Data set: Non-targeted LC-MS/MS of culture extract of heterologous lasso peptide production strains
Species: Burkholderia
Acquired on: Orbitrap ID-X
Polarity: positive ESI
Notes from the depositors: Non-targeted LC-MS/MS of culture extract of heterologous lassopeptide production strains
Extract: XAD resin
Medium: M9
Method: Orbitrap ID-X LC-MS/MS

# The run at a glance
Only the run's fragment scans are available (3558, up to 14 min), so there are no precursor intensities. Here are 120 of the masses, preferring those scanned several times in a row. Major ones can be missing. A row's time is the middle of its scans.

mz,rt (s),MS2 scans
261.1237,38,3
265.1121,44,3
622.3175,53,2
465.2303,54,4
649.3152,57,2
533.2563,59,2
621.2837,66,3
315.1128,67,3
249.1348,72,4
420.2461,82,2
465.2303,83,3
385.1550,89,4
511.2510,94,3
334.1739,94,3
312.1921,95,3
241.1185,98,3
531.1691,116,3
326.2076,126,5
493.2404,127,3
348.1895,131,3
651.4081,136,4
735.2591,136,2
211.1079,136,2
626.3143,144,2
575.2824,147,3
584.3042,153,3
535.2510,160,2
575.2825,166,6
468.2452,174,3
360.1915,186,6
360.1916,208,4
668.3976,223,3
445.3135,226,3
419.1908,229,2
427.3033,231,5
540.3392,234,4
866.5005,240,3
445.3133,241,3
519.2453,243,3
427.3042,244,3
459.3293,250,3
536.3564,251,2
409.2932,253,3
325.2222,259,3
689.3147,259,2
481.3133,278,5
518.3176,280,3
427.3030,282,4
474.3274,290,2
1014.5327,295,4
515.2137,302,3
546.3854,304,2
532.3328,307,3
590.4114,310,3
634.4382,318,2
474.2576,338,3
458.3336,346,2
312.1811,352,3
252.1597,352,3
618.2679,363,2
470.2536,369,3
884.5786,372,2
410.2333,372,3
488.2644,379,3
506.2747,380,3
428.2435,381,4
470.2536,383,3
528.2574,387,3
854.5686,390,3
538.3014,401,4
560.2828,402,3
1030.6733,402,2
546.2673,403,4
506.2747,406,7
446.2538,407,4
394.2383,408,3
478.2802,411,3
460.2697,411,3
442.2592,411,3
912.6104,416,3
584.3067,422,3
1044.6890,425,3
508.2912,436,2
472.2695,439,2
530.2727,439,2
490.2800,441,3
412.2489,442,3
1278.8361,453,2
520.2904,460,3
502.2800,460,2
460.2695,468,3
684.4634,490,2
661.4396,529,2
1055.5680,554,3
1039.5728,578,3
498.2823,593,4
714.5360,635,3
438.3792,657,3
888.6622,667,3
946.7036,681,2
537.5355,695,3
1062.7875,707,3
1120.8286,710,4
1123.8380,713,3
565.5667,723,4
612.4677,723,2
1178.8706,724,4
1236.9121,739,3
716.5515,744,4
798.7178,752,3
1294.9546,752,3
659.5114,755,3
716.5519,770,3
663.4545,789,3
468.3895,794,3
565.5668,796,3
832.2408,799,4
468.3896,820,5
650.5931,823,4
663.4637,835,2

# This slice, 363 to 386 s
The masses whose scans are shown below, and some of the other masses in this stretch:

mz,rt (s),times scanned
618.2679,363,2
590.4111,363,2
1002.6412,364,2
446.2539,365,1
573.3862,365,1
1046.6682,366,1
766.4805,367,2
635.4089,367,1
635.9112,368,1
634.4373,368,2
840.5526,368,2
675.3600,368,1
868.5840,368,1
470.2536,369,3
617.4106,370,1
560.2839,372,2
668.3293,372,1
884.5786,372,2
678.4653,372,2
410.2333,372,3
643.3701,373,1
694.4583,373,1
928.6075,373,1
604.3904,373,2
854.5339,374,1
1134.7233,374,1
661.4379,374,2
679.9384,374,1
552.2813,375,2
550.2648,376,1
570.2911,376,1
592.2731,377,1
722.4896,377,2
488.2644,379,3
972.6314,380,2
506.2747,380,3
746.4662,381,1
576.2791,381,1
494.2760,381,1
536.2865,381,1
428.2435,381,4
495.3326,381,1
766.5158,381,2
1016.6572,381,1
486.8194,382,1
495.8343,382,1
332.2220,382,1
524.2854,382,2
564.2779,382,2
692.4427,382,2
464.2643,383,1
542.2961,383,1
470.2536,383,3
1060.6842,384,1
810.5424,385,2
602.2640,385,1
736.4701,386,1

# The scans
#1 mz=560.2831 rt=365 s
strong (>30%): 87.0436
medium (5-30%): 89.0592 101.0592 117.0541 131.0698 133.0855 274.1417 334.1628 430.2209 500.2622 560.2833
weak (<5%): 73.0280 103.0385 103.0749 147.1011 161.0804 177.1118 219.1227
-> Likely formula C28H43NO9 ([M+Na]+, ion C28H43NNaO9+). This scan alone may not settle the call. Estimated probability 0.88.

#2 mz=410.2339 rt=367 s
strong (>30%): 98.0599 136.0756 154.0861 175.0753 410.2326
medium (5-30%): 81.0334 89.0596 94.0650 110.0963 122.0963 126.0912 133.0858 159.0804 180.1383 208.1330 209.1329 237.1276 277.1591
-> Best ion formula, uncertain: C25H32NO4+. This ion alone may not settle the call. Estimated probability 0.71.

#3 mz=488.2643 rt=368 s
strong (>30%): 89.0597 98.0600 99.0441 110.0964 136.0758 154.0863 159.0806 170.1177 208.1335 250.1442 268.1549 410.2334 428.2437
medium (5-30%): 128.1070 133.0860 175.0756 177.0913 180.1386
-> Assigned product ions: 428.2437 C25H34NO5+, 410.2334 C25H32NO4+, 208.1335 C12H18NO2+, 98.0600 C5H8NO+. Composition C27H38NO7+; not identified further. Estimated probability 1.00.

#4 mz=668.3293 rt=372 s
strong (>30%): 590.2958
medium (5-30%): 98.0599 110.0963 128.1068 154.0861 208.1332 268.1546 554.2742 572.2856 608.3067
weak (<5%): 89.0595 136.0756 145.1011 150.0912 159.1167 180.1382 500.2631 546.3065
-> Best ion formula, uncertain: C33H50NO13+. This ion alone may not settle the call. Estimated probability 0.60.

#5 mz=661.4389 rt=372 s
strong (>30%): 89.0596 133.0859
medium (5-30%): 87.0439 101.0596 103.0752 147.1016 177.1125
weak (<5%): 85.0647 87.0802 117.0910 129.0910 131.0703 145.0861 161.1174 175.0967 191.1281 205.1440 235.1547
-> Best ion formula, uncertain: C31H65O14+. This ion alone may not settle the call. Estimated probability 0.72.

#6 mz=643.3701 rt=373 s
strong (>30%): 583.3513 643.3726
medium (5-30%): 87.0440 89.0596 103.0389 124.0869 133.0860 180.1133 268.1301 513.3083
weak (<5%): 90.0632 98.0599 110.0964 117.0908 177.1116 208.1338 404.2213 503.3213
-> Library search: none. No formula scored well. Small ions: 124.0869 C6H10N3+, 103.0389 C4H7O3+, 89.0596 C4H9O2+, 87.0440 C4H7O2+.

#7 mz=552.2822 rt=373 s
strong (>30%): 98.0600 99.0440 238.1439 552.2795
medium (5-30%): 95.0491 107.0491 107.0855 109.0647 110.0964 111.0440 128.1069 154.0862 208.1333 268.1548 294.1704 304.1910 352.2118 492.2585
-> Fragment formulas: 238.1439 C13H20NO3+, 99.0440 C5H7O2+, 98.0600 C5H8NO+. Likely formula C28H41NO10 ([M+H]+, ion C28H42NO10+). Estimated probability 0.76.

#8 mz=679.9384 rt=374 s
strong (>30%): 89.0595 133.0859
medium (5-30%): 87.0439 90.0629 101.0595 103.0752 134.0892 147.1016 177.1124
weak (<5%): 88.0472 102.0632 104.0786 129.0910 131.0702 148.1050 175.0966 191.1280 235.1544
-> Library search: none. No formula scored well. Small ions: 147.1016 C7H15O3+, 103.0752 C5H11O2+, 101.0595 C5H9O2+, 89.0595 C4H9O2+, 87.0439 C4H7O2+.

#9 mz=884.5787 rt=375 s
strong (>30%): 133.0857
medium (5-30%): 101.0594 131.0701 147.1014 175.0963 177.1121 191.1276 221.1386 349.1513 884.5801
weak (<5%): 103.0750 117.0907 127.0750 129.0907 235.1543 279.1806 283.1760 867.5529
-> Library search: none. No formula scored well. Small ions: 147.1014 C7H15O3+, 131.0701 C6H11O3+, 101.0594 C5H9O2+.

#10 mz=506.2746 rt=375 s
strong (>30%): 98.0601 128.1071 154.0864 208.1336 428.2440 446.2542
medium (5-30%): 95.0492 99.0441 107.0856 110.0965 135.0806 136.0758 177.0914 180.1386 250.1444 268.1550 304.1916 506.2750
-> Assigned ions: 446.2542 C25H36NO6+, 428.2440 C25H34NO5+, 98.0601 C5H8NO+. Likely formula C27H39NO8 ([M+H]+, ion C27H40NO8+). Estimated probability 0.80. Class: Fatty Acyls.

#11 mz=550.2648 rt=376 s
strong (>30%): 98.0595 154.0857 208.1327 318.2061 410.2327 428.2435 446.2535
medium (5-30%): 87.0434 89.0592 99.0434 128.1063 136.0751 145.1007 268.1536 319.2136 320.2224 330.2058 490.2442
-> Assigned ions: 446.2535 C25H36NO6+, 428.2435 C25H34NO5+, 410.2327 C25H32NO4+, 318.2061 C19H28NO3+, 208.1327 C12H18NO2+, 98.0595 C5H8NO+. Best ion formula, uncertain: C28H40NO10+. Estimated probability 0.81.

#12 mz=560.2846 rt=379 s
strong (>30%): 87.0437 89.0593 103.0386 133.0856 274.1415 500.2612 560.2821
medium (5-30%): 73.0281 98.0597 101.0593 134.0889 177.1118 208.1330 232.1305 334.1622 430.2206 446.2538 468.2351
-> Best ion formula, uncertain: C28H43NNaO9+. This scan alone may not settle the call. Estimated probability 0.75.
Structure candidates for C28H43NO9 [M+Na]+, most likely first: 11% CCC(=O)OC(C)C=CC(=O)NC1CC(C)C(CC=C(C)C=CC2OC(C)(O)C(O)C3(CO3)C2O)OC1C; 3% CC(=O)OC(C)C=CC(=O)NC1CC(C)C(CC=C(C)C=CC2CC(C)(O)CC(O)(CC(=O)O)O2)OC1C; 86% not listed

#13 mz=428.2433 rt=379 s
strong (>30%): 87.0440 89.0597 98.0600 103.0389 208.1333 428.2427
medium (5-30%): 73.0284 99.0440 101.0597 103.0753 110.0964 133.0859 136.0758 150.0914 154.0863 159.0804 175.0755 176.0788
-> Peaks explained: 208.1333 C12H18NO2+, 103.0389 C4H7O3+, 98.0600 C5H8NO+, 87.0440 C4H7O2+. Composition C25H34NO5+; not identified further. Estimated probability 0.99.

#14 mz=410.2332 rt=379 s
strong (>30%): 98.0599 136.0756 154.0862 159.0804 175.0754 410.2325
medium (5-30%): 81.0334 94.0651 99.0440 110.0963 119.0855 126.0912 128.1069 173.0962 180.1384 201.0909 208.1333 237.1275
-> Best ion formula, uncertain: C25H32NO4+. Possibly formed in the source. Estimated probability 0.75.

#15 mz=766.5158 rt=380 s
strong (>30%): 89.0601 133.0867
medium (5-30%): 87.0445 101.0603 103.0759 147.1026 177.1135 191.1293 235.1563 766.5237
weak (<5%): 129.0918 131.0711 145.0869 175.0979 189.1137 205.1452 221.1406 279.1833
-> Assigned ions: 103.0759 C5H11O2+, 89.0601 C4H9O2+, 87.0445 C4H7O2+. Likely formula C35H72O16 ([M+NH4]+, ion C35H76NO16+). Estimated probability 0.84.

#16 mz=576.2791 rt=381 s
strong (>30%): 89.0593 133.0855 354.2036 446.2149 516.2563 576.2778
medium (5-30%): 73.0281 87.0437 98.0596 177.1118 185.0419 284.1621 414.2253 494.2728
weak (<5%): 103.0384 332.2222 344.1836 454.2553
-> Best ion formula, uncertain: C28H43NNaO10+. This ion alone may not settle the call. Estimated probability 0.66.

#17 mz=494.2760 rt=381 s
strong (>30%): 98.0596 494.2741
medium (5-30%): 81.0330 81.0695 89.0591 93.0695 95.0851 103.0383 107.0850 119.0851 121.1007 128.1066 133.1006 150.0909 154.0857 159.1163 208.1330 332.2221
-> Fragment formulas: 208.1330 C12H18NO2+, 154.0857 C8H12NO2+, 98.0596 C5H8NO+. Composition C26H40NO8+; not identified further. Estimated probability 0.95.

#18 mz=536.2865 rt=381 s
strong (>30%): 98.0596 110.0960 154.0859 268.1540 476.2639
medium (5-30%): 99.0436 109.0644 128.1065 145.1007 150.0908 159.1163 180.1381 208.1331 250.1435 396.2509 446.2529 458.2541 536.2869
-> Fragments: 476.2639 C26H38NO7+, 154.0859 C8H12NO2+, 98.0596 C5H8NO+. [M+H]+ of C28H41NO9; a weak lead is Thailanstatin A, CC(=O)OC(C)C=CC(=O)NC1CC(C)C(CC=C(C)C=CC2OC(CC(=O)O)CC3(CO3)C2O)OC1C or something close to it. Estimated probability 0.51.
Structure candidates for C28H41NO9 [M+H]+, most likely first: 34% Thailanstatin A, CC(=O)OC(C)C=CC(=O)NC1CC(C)C(CC=C(C)C=CC2OC(CC(=O)O)CC3(CO3)C2O)OC1C; 66% not listed

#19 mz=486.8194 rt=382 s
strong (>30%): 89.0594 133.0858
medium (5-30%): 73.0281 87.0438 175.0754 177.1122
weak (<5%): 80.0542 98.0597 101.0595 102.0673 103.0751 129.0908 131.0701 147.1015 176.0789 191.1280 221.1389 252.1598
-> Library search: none. No formula scored well. Small ions: 89.0594 C4H9O2+, 87.0438 C4H7O2+, 73.0281 C3H5O2+.

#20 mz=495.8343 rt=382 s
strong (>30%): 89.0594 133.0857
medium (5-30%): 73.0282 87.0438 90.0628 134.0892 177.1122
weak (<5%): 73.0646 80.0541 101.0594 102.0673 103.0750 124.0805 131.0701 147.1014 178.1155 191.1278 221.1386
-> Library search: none. No formula scored well. Small ions: 89.0594 C4H9O2+, 87.0438 C4H7O2+, 73.0282 C3H5O2+.

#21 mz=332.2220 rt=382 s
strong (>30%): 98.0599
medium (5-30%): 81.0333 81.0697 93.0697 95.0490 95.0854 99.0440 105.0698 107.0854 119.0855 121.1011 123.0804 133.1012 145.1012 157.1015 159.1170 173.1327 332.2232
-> Peaks explained: 98.0599 C5H8NO+, 95.0854 C7H11+. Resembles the [M+H]+ spectrum of 21-hydroxyprogesterone64-85-7 (CC12CCC(=O)C=C1CCC1C2CCC2(C)C(C(=O)CO)CCC12, m/z 331.2268); the precursor differs by +N -CH. (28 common, 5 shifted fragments) Likely C20H29NO3, observed as [M+H]+. The formula is firmer than the structure.

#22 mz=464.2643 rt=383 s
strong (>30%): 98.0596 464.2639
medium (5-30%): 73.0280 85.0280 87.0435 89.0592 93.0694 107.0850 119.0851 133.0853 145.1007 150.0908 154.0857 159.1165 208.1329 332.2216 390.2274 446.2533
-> Fragments: 390.2274 C22H32NO5+, 332.2216 C20H30NO3+, 208.1329 C12H18NO2+, 154.0857 C8H12NO2+, 98.0596 C5H8NO+, 85.0280 C4H5O2+. Composition C25H38NO7+; not identified further. Estimated probability 0.99.

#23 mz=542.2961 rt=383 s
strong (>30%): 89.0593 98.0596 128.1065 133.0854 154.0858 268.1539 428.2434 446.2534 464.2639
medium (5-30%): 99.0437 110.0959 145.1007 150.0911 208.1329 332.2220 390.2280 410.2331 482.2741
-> Fragment formulas: 464.2639 C25H38NO7+, 446.2534 C25H36NO6+, 428.2434 C25H34NO5+, 154.0858 C8H12NO2+, 98.0596 C5H8NO+, 89.0593 C4H9O2+. Composition C27H44NO10+; not identified further. Estimated probability 1.00.

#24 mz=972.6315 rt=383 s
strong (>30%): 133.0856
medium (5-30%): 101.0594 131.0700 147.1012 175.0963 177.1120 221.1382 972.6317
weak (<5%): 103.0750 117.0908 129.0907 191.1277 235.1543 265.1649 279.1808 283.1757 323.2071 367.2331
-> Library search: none. No formula scored well. Small ions: 147.1012 C7H15O3+, 131.0700 C6H11O3+, 101.0594 C5H9O2+.

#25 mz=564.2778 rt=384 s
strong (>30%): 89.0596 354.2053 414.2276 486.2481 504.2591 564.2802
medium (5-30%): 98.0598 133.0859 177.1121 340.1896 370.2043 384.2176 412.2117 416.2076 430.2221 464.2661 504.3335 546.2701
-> Peaks explained: 504.2591 C27H38NO8+, 486.2481 C27H36NO7+, 414.2276 C24H32NO5+, 89.0596 C4H9O2+. [M+Na]+ of C27H43NO10; a weak lead is CC(=O)OC(C)C=CC(=O)NC1CC(C)C(CC=C(C)C=CC2OC(C)(O)C(O)C(O)(CO)C2O)OC1C or something close to it. Estimated probability 0.51.
Structure candidates for C27H43NO10 [M+Na]+, most likely first: 37% CC(=O)OC(C)C=CC(=O)NC1CC(C)C(CC=C(C)C=CC2OC(C)(O)C(O)C(O)(CO)C2O)OC1C; 63% not listed

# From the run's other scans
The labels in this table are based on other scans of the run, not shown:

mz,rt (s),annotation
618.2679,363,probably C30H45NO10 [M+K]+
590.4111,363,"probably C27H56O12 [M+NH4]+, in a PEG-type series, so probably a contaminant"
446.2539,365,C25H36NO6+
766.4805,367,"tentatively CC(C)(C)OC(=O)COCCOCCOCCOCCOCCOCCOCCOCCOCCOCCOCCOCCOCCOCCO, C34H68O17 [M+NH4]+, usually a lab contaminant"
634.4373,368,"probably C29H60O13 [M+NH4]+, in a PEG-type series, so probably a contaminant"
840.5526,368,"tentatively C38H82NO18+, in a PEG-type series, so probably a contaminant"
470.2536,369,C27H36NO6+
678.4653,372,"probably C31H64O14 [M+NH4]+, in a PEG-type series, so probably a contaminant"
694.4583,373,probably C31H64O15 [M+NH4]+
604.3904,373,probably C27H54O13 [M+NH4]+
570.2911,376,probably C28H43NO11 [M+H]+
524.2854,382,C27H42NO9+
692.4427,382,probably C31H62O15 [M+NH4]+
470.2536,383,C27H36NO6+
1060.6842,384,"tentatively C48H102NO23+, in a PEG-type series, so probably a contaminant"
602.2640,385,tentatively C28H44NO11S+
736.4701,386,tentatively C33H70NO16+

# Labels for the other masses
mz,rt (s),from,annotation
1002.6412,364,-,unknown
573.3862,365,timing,"probably [M+H]+ of the molecule that gives 590.4111 (C27H56O12), in a PEG-type series, so probably a contaminant"
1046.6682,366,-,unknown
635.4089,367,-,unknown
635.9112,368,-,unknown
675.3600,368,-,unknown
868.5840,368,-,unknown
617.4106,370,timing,"probably [M+H]+ of the molecule that gives 634.4373 (C29H60O13), in a PEG-type series, so probably a contaminant"
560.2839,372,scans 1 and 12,probably C28H43NO9 [M+Na]+
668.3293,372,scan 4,tentatively C33H50NO13+
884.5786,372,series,"probably an ethoxylated polymer, in a series 44.026 Da apart in neutral mass"
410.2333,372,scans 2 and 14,tentatively C25H32NO4+
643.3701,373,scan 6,unknown
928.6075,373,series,"probably an ethoxylated polymer, in a series 44.026 Da apart in neutral mass"
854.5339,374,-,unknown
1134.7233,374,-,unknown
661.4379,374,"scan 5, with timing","probably [M+H]+ of the molecule that gives 678.4653 (C31H64O14), in a PEG-type series, so probably a contaminant"
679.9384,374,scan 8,unknown
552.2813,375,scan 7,probably C28H41NO10 [M+H]+
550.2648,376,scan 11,tentatively C28H40NO10+
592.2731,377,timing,probably [M+Na]+ of the molecule that gives 570.2911 (C28H43NO11)
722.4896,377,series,"probably an ethoxylated polymer, in a series 44.026 Da apart in neutral mass"
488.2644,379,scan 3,C27H38NO7+
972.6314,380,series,"probably an ethoxylated polymer, in a series 44.026 Da apart in neutral mass"
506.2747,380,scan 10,probably C27H39NO8 [M+H]+
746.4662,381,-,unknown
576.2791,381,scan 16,tentatively C28H43NNaO10+
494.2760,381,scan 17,C26H40NO8+
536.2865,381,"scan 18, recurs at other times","tentatively Thailanstatin A or an isomer, C28H41NO9 [M+H]+ (perhaps background, or a peak's tail)"
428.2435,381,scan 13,C25H34NO5+
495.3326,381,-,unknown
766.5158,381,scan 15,"probably C35H72O16 [M+NH4]+, in a PEG-type series, so probably a contaminant"
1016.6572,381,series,"probably an ethoxylated polymer, in a series 44.026 Da apart in neutral mass"
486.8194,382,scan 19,unknown
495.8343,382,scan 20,unknown
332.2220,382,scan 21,probably C20H29NO3 [M+H]+
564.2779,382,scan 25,"tentatively CC(=O)OC(C)C=CC(=O)NC1CC(C)C(CC=C(C)C=CC2OC(C)(O)C(O)C(O)(CO)C2O)OC1C or an isomer, C27H43NO10 [M+Na]+"
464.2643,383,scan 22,C25H38NO7+
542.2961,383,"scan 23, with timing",probably [M+H]+ of the molecule that gives 564.2779 (C27H43NO10)
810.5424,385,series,"probably an ethoxylated polymer, in a series 44.026 Da apart in neutral mass"

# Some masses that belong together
- At 363 s, 2 masses probably come from one molecule, C27H56O12, in a PEG-type series, so probably a contaminant: 590.4111 [M+NH4]+ and 573.3862 [M+H]+.
- At 368 s, 2 masses probably come from one molecule, C29H60O13, in a PEG-type series, so probably a contaminant: 634.4373 [M+NH4]+ and 617.4106 [M+H]+.
- At 372 s, 2 masses probably come from one molecule, C31H64O14, in a PEG-type series, so probably a contaminant: 678.4653 [M+NH4]+ and 661.4379 [M+H]+.
- At 376 s, 2 masses probably come from one molecule, C28H43NO11: 570.2911 [M+H]+ and 592.2731 [M+Na]+.
- At 382 s, 2 masses probably come from one molecule, tentatively CC(=O)OC(C)C=CC(=O)NC1CC(C)C(CC=C(C)C=CC2OC(C)(O)C(O)C(O)(CO)C2O)OC1C or an isomer (C27H43NO10): 564.2779 [M+Na]+ and 542.2961 [M+H]+.